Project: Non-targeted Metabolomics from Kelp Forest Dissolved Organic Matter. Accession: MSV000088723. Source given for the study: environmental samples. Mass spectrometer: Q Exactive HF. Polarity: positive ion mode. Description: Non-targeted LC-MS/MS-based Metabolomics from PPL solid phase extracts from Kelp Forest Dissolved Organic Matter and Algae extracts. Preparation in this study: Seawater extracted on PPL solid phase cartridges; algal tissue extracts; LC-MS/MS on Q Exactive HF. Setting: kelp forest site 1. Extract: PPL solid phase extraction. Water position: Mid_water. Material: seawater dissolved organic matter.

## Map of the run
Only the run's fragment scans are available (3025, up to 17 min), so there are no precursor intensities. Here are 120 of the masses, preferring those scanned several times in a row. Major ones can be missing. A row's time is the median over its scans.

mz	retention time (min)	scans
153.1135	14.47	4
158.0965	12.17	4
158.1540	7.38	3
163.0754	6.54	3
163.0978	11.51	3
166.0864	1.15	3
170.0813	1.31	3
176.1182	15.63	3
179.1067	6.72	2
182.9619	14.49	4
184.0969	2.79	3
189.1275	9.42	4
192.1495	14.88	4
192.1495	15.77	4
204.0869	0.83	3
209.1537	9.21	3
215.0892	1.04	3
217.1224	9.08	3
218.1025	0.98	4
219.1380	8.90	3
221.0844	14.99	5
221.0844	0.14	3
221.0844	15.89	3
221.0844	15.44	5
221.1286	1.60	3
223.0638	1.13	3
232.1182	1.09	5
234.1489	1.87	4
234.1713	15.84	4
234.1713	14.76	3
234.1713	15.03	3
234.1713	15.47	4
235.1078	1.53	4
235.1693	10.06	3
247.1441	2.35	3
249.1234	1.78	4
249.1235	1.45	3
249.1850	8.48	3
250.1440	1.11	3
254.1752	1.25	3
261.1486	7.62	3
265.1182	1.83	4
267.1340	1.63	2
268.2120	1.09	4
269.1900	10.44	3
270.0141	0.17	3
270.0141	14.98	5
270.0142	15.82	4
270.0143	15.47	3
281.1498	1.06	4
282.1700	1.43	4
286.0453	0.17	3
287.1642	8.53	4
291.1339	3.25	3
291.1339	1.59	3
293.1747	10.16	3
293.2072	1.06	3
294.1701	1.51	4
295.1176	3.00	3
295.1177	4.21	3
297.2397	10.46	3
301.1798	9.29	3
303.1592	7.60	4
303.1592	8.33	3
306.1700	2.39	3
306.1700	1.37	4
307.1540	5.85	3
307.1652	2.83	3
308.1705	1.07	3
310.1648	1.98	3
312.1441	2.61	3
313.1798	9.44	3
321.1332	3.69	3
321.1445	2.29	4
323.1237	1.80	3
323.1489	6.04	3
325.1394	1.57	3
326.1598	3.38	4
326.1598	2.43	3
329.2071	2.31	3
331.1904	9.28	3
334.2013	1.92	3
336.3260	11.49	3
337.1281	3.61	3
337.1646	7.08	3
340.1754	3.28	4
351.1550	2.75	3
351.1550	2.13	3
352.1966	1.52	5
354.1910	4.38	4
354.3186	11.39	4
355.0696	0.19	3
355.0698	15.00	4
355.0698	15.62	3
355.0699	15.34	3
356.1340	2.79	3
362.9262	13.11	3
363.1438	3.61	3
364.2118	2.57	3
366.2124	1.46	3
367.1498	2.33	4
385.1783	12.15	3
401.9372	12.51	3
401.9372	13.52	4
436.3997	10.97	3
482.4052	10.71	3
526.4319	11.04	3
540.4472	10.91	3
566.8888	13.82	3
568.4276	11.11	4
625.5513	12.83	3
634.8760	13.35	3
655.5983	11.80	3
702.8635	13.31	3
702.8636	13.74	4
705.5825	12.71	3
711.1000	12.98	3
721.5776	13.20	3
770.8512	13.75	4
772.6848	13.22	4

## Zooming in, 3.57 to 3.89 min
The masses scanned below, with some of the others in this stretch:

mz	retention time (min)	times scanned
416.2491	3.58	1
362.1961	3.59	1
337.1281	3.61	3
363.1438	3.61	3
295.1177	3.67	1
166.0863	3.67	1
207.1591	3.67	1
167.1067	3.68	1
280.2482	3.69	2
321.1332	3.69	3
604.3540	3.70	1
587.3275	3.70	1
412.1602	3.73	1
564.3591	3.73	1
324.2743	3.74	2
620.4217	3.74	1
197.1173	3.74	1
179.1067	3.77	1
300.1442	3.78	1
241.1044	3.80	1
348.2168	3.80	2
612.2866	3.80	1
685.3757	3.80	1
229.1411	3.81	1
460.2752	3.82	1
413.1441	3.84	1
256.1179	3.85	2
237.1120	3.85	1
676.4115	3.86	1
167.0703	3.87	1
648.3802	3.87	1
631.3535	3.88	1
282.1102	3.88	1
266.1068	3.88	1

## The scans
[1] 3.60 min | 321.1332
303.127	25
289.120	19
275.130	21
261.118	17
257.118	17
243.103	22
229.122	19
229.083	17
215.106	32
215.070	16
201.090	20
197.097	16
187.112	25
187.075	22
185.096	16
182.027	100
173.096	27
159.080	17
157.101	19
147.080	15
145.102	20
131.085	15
Mass differences fit CH2O2 + H2O to 257.118, C6H10O5 to 159.080, C6H8O6 to 145.102. Small ions: 173.096 C12H13O+, 145.102 C11H13+, 131.085 C10H11+.

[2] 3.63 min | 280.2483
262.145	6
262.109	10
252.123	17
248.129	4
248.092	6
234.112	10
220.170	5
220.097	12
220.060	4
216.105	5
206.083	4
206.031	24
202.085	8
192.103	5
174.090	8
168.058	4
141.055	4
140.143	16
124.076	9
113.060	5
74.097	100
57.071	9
Small ions: 74.097 C4H12N+.

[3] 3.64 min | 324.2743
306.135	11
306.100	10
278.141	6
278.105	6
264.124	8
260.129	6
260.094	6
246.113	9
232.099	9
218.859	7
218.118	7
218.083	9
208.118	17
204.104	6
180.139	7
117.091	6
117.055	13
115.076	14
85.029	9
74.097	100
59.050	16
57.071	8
Tentative composition C16H38NO5+. Confidence 0.57.
Annotated peaks:
  57.071: C4H9+
  59.050: C3H7O+
  85.029: C4H5O2+
  115.076: C6H11O2+
  117.055: C5H9O3+
  117.091: C6H13O2+

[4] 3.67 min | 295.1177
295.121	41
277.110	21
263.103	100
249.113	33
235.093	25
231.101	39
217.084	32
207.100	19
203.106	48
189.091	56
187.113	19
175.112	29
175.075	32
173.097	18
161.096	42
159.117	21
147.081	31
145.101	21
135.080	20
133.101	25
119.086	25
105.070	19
C15H19O6+; most likely C15H18O6 as [M+H]+. No structure assigned. Confidence 0.97.
Annotated peaks:
  105.070: C8H9+
  119.086: C9H11+
  133.101: C10H13+
  135.080: C9H11O+
  145.101: C11H13+
  147.081: C10H11O+
  159.117: C12H15+
  161.096: C11H13O+
  173.097: C12H13O+
  175.075: C11H11O2+
  175.112: C12H15O+
  187.113: C13H15O+
  189.091: C12H13O2+
  249.113: C14H17O4+ (CH2O2 lost)
  295.121: C15H19O6+ precursor

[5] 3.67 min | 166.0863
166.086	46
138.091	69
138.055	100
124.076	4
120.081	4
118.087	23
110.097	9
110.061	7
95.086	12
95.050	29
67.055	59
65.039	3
Ion formula C9H12NO2+; adduct and structure open. Confidence 0.99.
Annotated peaks:
  67.055: C5H7+ (C4H5NO2 lost)
  95.050: C6H7O+ (C3H5NO lost)
  95.086: C7H11+ (C2HNO2 lost)
  110.061: C6H8NO+ (C3H4O lost)
  110.097: C7H12N+ (C2O2 lost)
  138.055: C7H8NO2+ (C2H4 lost)
  138.091: C8H12NO+ (CO lost)
  166.086: C9H12NO2+ precursor

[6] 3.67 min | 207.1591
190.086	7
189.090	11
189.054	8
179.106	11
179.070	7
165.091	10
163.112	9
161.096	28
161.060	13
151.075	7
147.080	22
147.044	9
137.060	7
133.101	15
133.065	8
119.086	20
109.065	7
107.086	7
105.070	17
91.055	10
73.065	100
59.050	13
C10H23O4+; most likely C10H22O4 as [M+H]+. No structure assigned. Confidence 0.93. Class: Organooxygen compounds.
Ranked candidates for C10H22O4 [M+H]+:
  COCC(C)OCC(C)OCC(C)O, p=23%
  2-[2-(2-methoxypropoxy)propoxy]propan-1-ol, COC(C)COC(C)COC(C)CO, p=3%
  something else, p=74%
Annotated peaks:
  59.050: C3H7O+
  73.065: C4H9O+
  91.055: C7H7+
  105.070: C8H9+
  107.086: C8H11+
  109.065: C7H9O+
  119.086: C9H11+

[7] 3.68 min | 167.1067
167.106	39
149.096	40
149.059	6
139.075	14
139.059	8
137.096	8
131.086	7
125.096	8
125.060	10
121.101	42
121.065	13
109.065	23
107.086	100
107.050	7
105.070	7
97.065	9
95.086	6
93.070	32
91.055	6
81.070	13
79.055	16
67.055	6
Ion formula C10H15O2+; adduct and structure open. Confidence 1.00.
Annotated peaks:
  67.055: C5H7+
  79.055: C6H7+ (C4H8O2 lost)
  81.070: C6H9+ (C4H6O2 lost)
  91.055: C7H7+ (C3H8O2 lost)
  93.070: C7H9+ (C3H6O2 lost)
  95.086: C7H11+ (C3H4O2 lost)
  97.065: C6H9O+ (C4H6O lost)
  105.070: C8H9+ (C2H6O2 lost)
  107.050: C7H7O+ (C3H8O lost)
  107.086: C8H11+ (C2H4O2 lost)
  109.065: C7H9O+ (C3H6O lost)
  121.065: C8H9O+ (C2H6O lost)
  121.101: C9H13+ (CH2O2 lost)
  125.060: C7H9O2+ (C3H6 lost)
  125.096: C8H13O+ (C2H2O lost)
  131.086: C10H11+ (2 H2O lost)
  137.096: C9H13O+ (CH2O lost)
  139.075: C8H11O2+ (C2H4 lost)
  149.096: C10H13O+ (H2O lost)
  167.106: C10H15O2+ precursor

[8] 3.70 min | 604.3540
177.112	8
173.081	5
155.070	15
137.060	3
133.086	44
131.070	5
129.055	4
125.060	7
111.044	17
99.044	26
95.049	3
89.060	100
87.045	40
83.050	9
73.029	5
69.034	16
C26H54NO14+; most likely C26H50O14 as [M+NH4]+. No structure assigned. Confidence 0.96.
Annotated peaks:
  69.034: C4H5O+
  73.029: C3H5O2+
  83.050: C5H7O+
  87.045: C4H7O2+
  89.060: C4H9O2+
  99.044: C5H7O2+
  111.044: C6H7O2+
  125.060: C7H9O2+
  131.070: C6H11O3+
  133.086: C6H13O3+
  155.070: C8H11O3+
  173.081: C8H13O4+
  177.112: C8H17O4+

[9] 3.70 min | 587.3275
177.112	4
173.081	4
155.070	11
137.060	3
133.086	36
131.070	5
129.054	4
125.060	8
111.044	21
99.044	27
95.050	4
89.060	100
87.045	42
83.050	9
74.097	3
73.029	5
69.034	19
Comes out with scan 8, and the two masses fit one molecule, C26H50O14, as [M+NH4]+ there and [M+H]+ here. So this ion is probably C26H51O14+.
Annotated peaks:
  69.034: C4H5O+
  73.029: C3H5O2+
  83.050: C5H7O+
  87.045: C4H7O2+
  89.060: C4H9O2+
  95.050: C6H7O+
  99.044: C5H7O2+
  111.044: C6H7O2+
  125.060: C7H9O2+
  131.070: C6H11O3+
  133.086: C6H13O3+
  155.070: C8H11O3+

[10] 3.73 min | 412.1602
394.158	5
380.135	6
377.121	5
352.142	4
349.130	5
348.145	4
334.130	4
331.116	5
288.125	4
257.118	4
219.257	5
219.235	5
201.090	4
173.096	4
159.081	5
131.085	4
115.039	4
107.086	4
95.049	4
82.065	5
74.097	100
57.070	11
Tentative composition C19H26NO9+. Confidence 0.82.
Annotated peaks:
  57.070: C4H9+
  74.097: C4H12N+
  82.065: C5H8N+
  95.049: C6H7O+
  159.081: C11H11O+
  173.096: C12H13O+
  288.125: C16H18NO4+
  334.130: C17H20NO6+ (C2H6O3 lost)
  349.130: C18H21O7+ (CH5NO2 lost)
  380.135: C18H22NO8+ (CH4O lost)

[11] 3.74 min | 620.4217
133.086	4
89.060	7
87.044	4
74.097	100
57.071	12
Small ions: 89.060 C4H9O2+, 74.097 C4H12N+, 57.071 C4H9+.

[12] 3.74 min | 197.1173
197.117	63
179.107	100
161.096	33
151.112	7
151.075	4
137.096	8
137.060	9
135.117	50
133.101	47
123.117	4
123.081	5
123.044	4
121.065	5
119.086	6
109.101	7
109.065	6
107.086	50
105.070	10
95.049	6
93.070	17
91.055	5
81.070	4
[M+H]+ of Loliolide (C11H16O3); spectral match. CC1(C)CC(O)CC2(C)OC(=O)C=C12. (Benzofurans).
Annotated peaks:
  81.070: C6H9+
  91.055: C7H7+
  93.070: C7H9+
  95.049: C6H7O+
  105.070: C8H9+ (C3H8O3 lost)
  107.086: C8H11+ (C3H6O3 lost)
  109.065: C7H9O+ (C4H8O2 lost)
  109.101: C8H13+ (C3H4O3 lost)
  119.086: C9H11+ (C2H6O3 lost)
  121.065: C8H9O+ (C3H8O2 lost)
  123.044: C7H7O2+ (C4H10O lost)
  123.081: C8H11O+ (C3H6O2 lost)
  123.117: C9H15+ (C2H2O3 lost)
  133.101: C10H13+ (CH2O2 + H2O lost)
  135.117: C10H15+ (CH2O3 lost)
  137.060: C8H9O2+ (C3H8O lost)
  137.096: C9H13O+ (C2H4O2 lost)
  151.075: C9H11O2+ (C2H6O lost)
  151.112: C10H15O+ (CH2O2 lost)
  161.096: C11H13O+ (2 H2O lost)
  179.107: C11H15O2+ (H2O lost)
  197.117: C11H17O3+ precursor

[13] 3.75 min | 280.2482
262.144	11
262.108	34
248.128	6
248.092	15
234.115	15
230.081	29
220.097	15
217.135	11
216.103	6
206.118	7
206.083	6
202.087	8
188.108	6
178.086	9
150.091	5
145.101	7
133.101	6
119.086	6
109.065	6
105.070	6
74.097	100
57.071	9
Small ions: 74.097 C4H12N+.

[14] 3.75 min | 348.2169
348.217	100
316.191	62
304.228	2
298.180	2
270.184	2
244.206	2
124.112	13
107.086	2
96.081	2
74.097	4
C20H30NO4+; most likely C20H29NO4 as [M+H]+. No structure assigned. Confidence 0.87.
Annotated peaks:
  74.097: C4H12N+
  124.112: C8H14N+
  316.191: C19H26NO3+ (CH4O lost)
  348.217: C20H30NO4+ precursor

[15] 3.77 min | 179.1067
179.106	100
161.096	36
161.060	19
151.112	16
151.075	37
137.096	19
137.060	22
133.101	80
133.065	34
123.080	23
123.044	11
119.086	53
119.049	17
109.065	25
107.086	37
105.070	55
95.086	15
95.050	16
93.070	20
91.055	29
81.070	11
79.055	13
Elutes with scan 12, and the two masses fit one molecule, C11H16O3, as [M+H]+ there and [M+H-H2O]+ here. The ion is then C11H15O2+.
Annotated peaks:
  79.055: C6H7+
  81.070: C6H9+ (C5H6O2 lost)
  91.055: C7H7+ (C4H8O2 lost)
  93.070: C7H9+ (C4H6O2 lost)
  95.050: C6H7O+ (C5H8O lost)
  95.086: C7H11+ (C4H4O2 lost)
  105.070: C8H9+ (C3H6O2 lost)
  107.086: C8H11+ (C3H4O2 lost)
  109.065: C7H9O+ (C4H6O lost)
  119.049: C8H7O+ (C3H8O lost)
  119.086: C9H11+ (C2H4O2 lost)
  123.044: C7H7O2+ (C4H8 lost)
  123.080: C8H11O+ (C3H4O lost)
  133.065: C9H9O+ (C2H6O lost)
  133.101: C10H13+ (CH2O2 lost)
  137.060: C8H9O2+ (C3H6 lost)
  137.096: C9H13O+ (C2H2O lost)
  151.075: C9H11O2+ (C2H4 lost)
  151.112: C10H15O+ (CO lost)
  161.096: C11H13O+ (H2O lost)
  179.106: C11H15O2+ precursor

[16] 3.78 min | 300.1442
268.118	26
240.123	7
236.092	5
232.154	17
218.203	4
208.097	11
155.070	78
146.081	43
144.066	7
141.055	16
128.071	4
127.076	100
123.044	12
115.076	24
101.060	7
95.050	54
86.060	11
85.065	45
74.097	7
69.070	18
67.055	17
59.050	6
Ion formula C14H22NO6+; adduct and structure open. Confidence 1.00.
Annotated peaks:
  59.050: C3H7O+
  67.055: C5H7+
  69.070: C5H9+
  74.097: C4H12N+
  85.065: C5H9O+
  86.060: C4H8NO+
  95.050: C6H7O+
  101.060: C5H9O2+
  115.076: C6H11O2+
  123.044: C7H7O2+
  127.076: C7H11O2+
  128.071: C6H10NO2+
  141.055: C7H9O3+
  144.066: C6H10NO3+
  146.081: C6H12NO3+
  155.070: C8H11O3+
  208.097: C11H14NO3+ (C3H8O3 lost)
  236.092: C12H14NO4+
  240.123: C12H18NO4+ (C2H4O2 lost)
  268.118: C13H18NO5+ (CH4O lost)

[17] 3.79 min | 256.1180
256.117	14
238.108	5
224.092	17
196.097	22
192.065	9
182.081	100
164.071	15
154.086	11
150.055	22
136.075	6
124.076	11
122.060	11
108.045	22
Ion formula C12H18NO5+; adduct and structure open. Confidence 1.00.
Annotated peaks:
  108.045: C6H6NO+
  122.060: C7H8NO+
  124.076: C7H10NO+
  136.075: C8H10NO+
  150.055: C8H8NO2+
  154.086: C8H12NO2+
  164.071: C9H10NO2+ (C3H8O3 lost)
  182.081: C9H12NO3+ (C3H6O2 lost)
  192.065: C10H10NO3+
  196.097: C10H14NO3+ (C2H4O2 lost)
  224.092: C11H14NO4+ (CH4O lost)
  238.108: C12H16NO4+ (H2O lost)
  256.117: C12H18NO5+ precursor

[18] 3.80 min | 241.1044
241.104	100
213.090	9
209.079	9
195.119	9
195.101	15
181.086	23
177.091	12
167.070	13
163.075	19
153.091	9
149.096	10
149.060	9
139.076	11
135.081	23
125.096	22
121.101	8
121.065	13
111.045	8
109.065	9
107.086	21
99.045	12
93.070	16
C10H18NaO5+; most likely C10H18O5 as [M+Na]+. No structure assigned. Another ion of the same compound would help confirm this. Confidence 0.86.
Annotated peaks:
  93.070: C7H9+
  99.045: C5H7O2+
  107.086: C8H11+
  109.065: C7H9O+
  111.045: C6H7O2+
  121.065: C8H9O+
  121.101: C9H13+
  125.096: C8H13O+
  135.081: C9H11O+
  139.076: C8H11O2+
  149.060: C9H9O2+
  149.096: C10H13O+
  153.091: C9H13O2+
  163.075: C10H11O2+
  167.070: C9H11O3+
  181.086: C10H13O3+
  209.079: C9H14NaO4+ (CH4O lost)
  241.104: C10H18NaO5+ precursor

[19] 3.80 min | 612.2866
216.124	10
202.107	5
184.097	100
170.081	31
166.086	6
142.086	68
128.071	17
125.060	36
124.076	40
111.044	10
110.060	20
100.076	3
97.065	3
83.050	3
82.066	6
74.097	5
Tentative composition C26H46NO15+. Confidence 0.78. Class: Organooxygen compounds.
Annotated peaks:
  74.097: C4H12N+
  82.066: C5H8N+
  110.060: C6H8NO+
  111.044: C6H7O2+
  124.076: C7H10NO+
  125.060: C7H9O2+
  128.071: C6H10NO2+
  142.086: C7H12NO2+
  166.086: C9H12NO2+
  170.081: C8H12NO3+
  184.097: C9H14NO3+
  202.107: C9H16NO4+
  216.124: C10H18NO4+

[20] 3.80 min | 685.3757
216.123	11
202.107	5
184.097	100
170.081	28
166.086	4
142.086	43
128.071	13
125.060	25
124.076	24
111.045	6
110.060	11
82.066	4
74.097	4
Tentative formulas, best first: C30H57N2O15+, score 0.24. Small ions: 142.086 C7H12NO2+, 128.071 C6H10NO2+, 125.060 C7H9O2+, 124.076 C7H10NO+, 111.045 C6H7O2+, 110.060 C6H8NO+.

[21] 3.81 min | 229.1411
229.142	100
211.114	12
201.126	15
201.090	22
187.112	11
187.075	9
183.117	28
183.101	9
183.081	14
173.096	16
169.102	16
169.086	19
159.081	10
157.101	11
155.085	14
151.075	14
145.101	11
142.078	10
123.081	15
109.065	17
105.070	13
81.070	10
Not annotated.

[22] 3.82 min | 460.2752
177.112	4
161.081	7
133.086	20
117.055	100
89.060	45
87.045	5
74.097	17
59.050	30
C19H42NO11+; most likely C19H38O11 as [M+NH4]+. No structure assigned. Confidence 0.78. Class: Carboxylic acids and derivatives.
Ranked candidates for C19H38O11 [M+NH4]+:
  COC(=O)COCCOCCOCCOCCOCCOCCOCCOCCO, p=47%
  O=C(O)CCOCCOCCOCCOCCOCCOCCOCCOCCO, p=10%
  something else, p=43%
Annotated peaks:
  59.050: C3H7O+
  87.045: C4H7O2+
  89.060: C4H9O2+
  117.055: C5H9O3+
  133.086: C6H13O3+
  161.081: C7H13O4+

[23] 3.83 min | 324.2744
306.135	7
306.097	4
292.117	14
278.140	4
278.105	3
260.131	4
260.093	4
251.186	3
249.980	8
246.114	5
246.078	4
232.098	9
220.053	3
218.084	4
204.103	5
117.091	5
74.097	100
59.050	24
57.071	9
Tentative composition C16H38NO5+. Confidence 0.57.
Annotated peaks:
  57.071: C4H9+
  59.050: C3H7O+
  117.091: C6H13O2+

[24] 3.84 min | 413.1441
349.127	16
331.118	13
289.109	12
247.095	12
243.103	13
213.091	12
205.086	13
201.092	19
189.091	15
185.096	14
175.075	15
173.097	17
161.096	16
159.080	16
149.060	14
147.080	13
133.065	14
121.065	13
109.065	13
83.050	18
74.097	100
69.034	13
Tentative composition C19H25O10+. Confidence 0.81.
Ranked candidates for C19H24O10 [M+H]+:
  CC=CC(OC(C)=O)C(C=CC(=O)OCC1COC(=O)C1OC(C)=O)OC(C)=O, p=13%
  something else, p=87%
Annotated peaks:
  69.034: C4H5O+
  83.050: C5H7O+
  109.065: C7H9O+
  121.065: C8H9O+
  133.065: C9H9O+
  147.080: C10H11O+
  149.060: C9H9O2+
  159.080: C11H11O+
  161.096: C11H13O+
  173.097: C12H13O+
  175.075: C11H11O2+
  185.096: C13H13O+
  189.091: C12H13O2+
  201.092: C13H13O2+
  205.086: C12H13O3+
  213.091: C14H13O2+
  331.118: C18H19O6+

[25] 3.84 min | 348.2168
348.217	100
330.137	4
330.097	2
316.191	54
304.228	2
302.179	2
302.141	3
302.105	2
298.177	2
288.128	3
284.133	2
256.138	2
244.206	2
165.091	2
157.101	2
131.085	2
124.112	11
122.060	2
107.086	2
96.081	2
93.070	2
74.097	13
C20H30NO4+; most likely C20H29NO4 as [M+H]+. No structure assigned. Confidence 0.83.
Annotated peaks:
  74.097: C4H12N+
  93.070: C7H9+
  107.086: C8H11+
  124.112: C8H14N+
  157.101: C12H13+
  316.191: C19H26NO3+ (CH4O lost)
  348.217: C20H30NO4+ precursor

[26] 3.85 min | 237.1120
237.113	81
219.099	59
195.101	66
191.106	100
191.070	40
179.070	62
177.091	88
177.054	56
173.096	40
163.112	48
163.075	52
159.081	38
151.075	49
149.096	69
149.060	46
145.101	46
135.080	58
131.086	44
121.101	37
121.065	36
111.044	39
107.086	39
Ion formula C13H17O4+; adduct and structure open. Confidence 1.00.
Annotated peaks:
  107.086: C8H11+
  111.044: C6H7O2+
  121.065: C8H9O+
  121.101: C9H13+
  131.086: C10H11+
  135.080: C9H11O+
  145.101: C11H13+ (C2H4O4 lost)
  149.060: C9H9O2+ (C4H8O2 lost)
  149.096: C10H13O+ (C3H4O3 lost)
  151.075: C9H11O2+ (C4H6O2 lost)
  159.081: C11H11O+ (C2H6O3 lost)
  163.075: C10H11O2+ (C3H6O2 lost)
  163.112: C11H15O+ (C2H2O3 lost)
  173.096: C12H13O+ (CH2O2 + H2O lost)
  177.054: C10H9O3+ (C3H8O lost)
  177.091: C11H13O2+ (C2H4O2 lost)
  179.070: C10H11O3+ (C3H6O lost)
  191.070: C11H11O3+ (C2H6O lost)
  191.106: C12H15O2+ (CH2O2 lost)
  195.101: C11H15O3+ (C2H2O lost)
  237.113: C13H17O4+ precursor

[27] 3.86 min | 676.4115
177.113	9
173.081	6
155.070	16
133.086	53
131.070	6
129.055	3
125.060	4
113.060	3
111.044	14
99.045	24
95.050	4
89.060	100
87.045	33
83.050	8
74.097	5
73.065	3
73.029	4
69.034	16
Tentative composition C30H62NO15+. Confidence 0.59.
Ranked candidates for C30H58O15 [M+NH4]+:
  CCOCCOCCOCCOCCOCCOC1COC2C(OCCOCCOCCOCCOCCOCCO)COC12 (in silico), p=12%
  something else, p=88%
Annotated peaks:
  69.034: C4H5O+
  73.029: C3H5O2+
  83.050: C5H7O+
  87.045: C4H7O2+
  89.060: C4H9O2+
  99.045: C5H7O2+
  111.044: C6H7O2+
  125.060: C7H9O2+
  131.070: C6H11O3+
  133.086: C6H13O3+
  155.070: C8H11O3+
  173.081: C8H13O4+
  177.113: C8H17O4+

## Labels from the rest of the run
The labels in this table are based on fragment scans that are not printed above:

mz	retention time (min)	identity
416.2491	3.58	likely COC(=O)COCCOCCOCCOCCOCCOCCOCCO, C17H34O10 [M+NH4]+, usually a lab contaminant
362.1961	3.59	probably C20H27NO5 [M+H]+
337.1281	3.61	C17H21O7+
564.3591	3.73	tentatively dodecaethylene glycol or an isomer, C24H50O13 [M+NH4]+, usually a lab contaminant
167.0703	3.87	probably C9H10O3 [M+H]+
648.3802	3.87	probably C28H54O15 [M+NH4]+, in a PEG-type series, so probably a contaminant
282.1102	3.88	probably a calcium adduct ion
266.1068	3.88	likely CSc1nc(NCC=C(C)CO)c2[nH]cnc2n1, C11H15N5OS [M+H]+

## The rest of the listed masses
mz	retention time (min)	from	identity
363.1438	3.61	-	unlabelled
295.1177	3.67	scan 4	probably C15H18O6 [M+H]+
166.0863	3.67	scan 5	C9H12NO2+
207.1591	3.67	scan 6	probably C10H22O4 [M+H]+
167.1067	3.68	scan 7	C10H15O2+
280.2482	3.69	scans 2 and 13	unlabelled
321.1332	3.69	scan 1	unlabelled
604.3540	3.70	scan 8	probably C26H50O14 [M+NH4]+, in a PEG-type series, so probably a contaminant
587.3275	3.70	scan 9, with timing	probably [M+H]+ of the molecule that gives 604.3540 (C26H50O14), in a PEG-type series, so probably a contaminant
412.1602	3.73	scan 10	tentatively C19H26NO9+
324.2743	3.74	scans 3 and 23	tentatively C16H38NO5+
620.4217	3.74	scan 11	unlabelled
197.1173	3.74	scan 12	putatively Loliolide, C11H16O3 [M+H]+
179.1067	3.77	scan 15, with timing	probably [M+H-H2O]+ of the molecule that gives 197.1173 (putatively Loliolide)
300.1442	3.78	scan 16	C14H22NO6+
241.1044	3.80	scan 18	probably C10H18O5 [M+Na]+
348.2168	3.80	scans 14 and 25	probably C20H29NO4 [M+H]+
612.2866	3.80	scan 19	tentatively C26H46NO15+
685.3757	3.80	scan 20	unlabelled
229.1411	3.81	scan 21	unlabelled
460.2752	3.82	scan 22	probably C19H38O11 [M+NH4]+, in a PEG-type series, so probably a contaminant
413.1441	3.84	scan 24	tentatively C19H25O10+
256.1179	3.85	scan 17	C12H18NO5+
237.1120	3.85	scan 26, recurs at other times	C13H17O4+ (perhaps background, or a peak's tail)
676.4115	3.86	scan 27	tentatively C30H62NO15+
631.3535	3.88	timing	probably [M+H]+ of the molecule that gives 648.3802 (C28H54O15), in a PEG-type series, so probably a contaminant

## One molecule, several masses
- At 3.70 min, 2 masses probably come from one molecule, C26H50O14, in a PEG-type series, so probably a contaminant: 604.3540 [M+NH4]+ and 587.3275 [M+H]+.
- At 3.74 min, 2 masses probably come from one molecule, putatively Loliolide (C11H16O3): 197.1173 [M+H]+ and 179.1067 [M+H-H2O]+.
- At 3.87 min, 2 masses probably come from one molecule, C28H54O15, in a PEG-type series, so probably a contaminant: 648.3802 [M+NH4]+ and 631.3535 [M+H]+.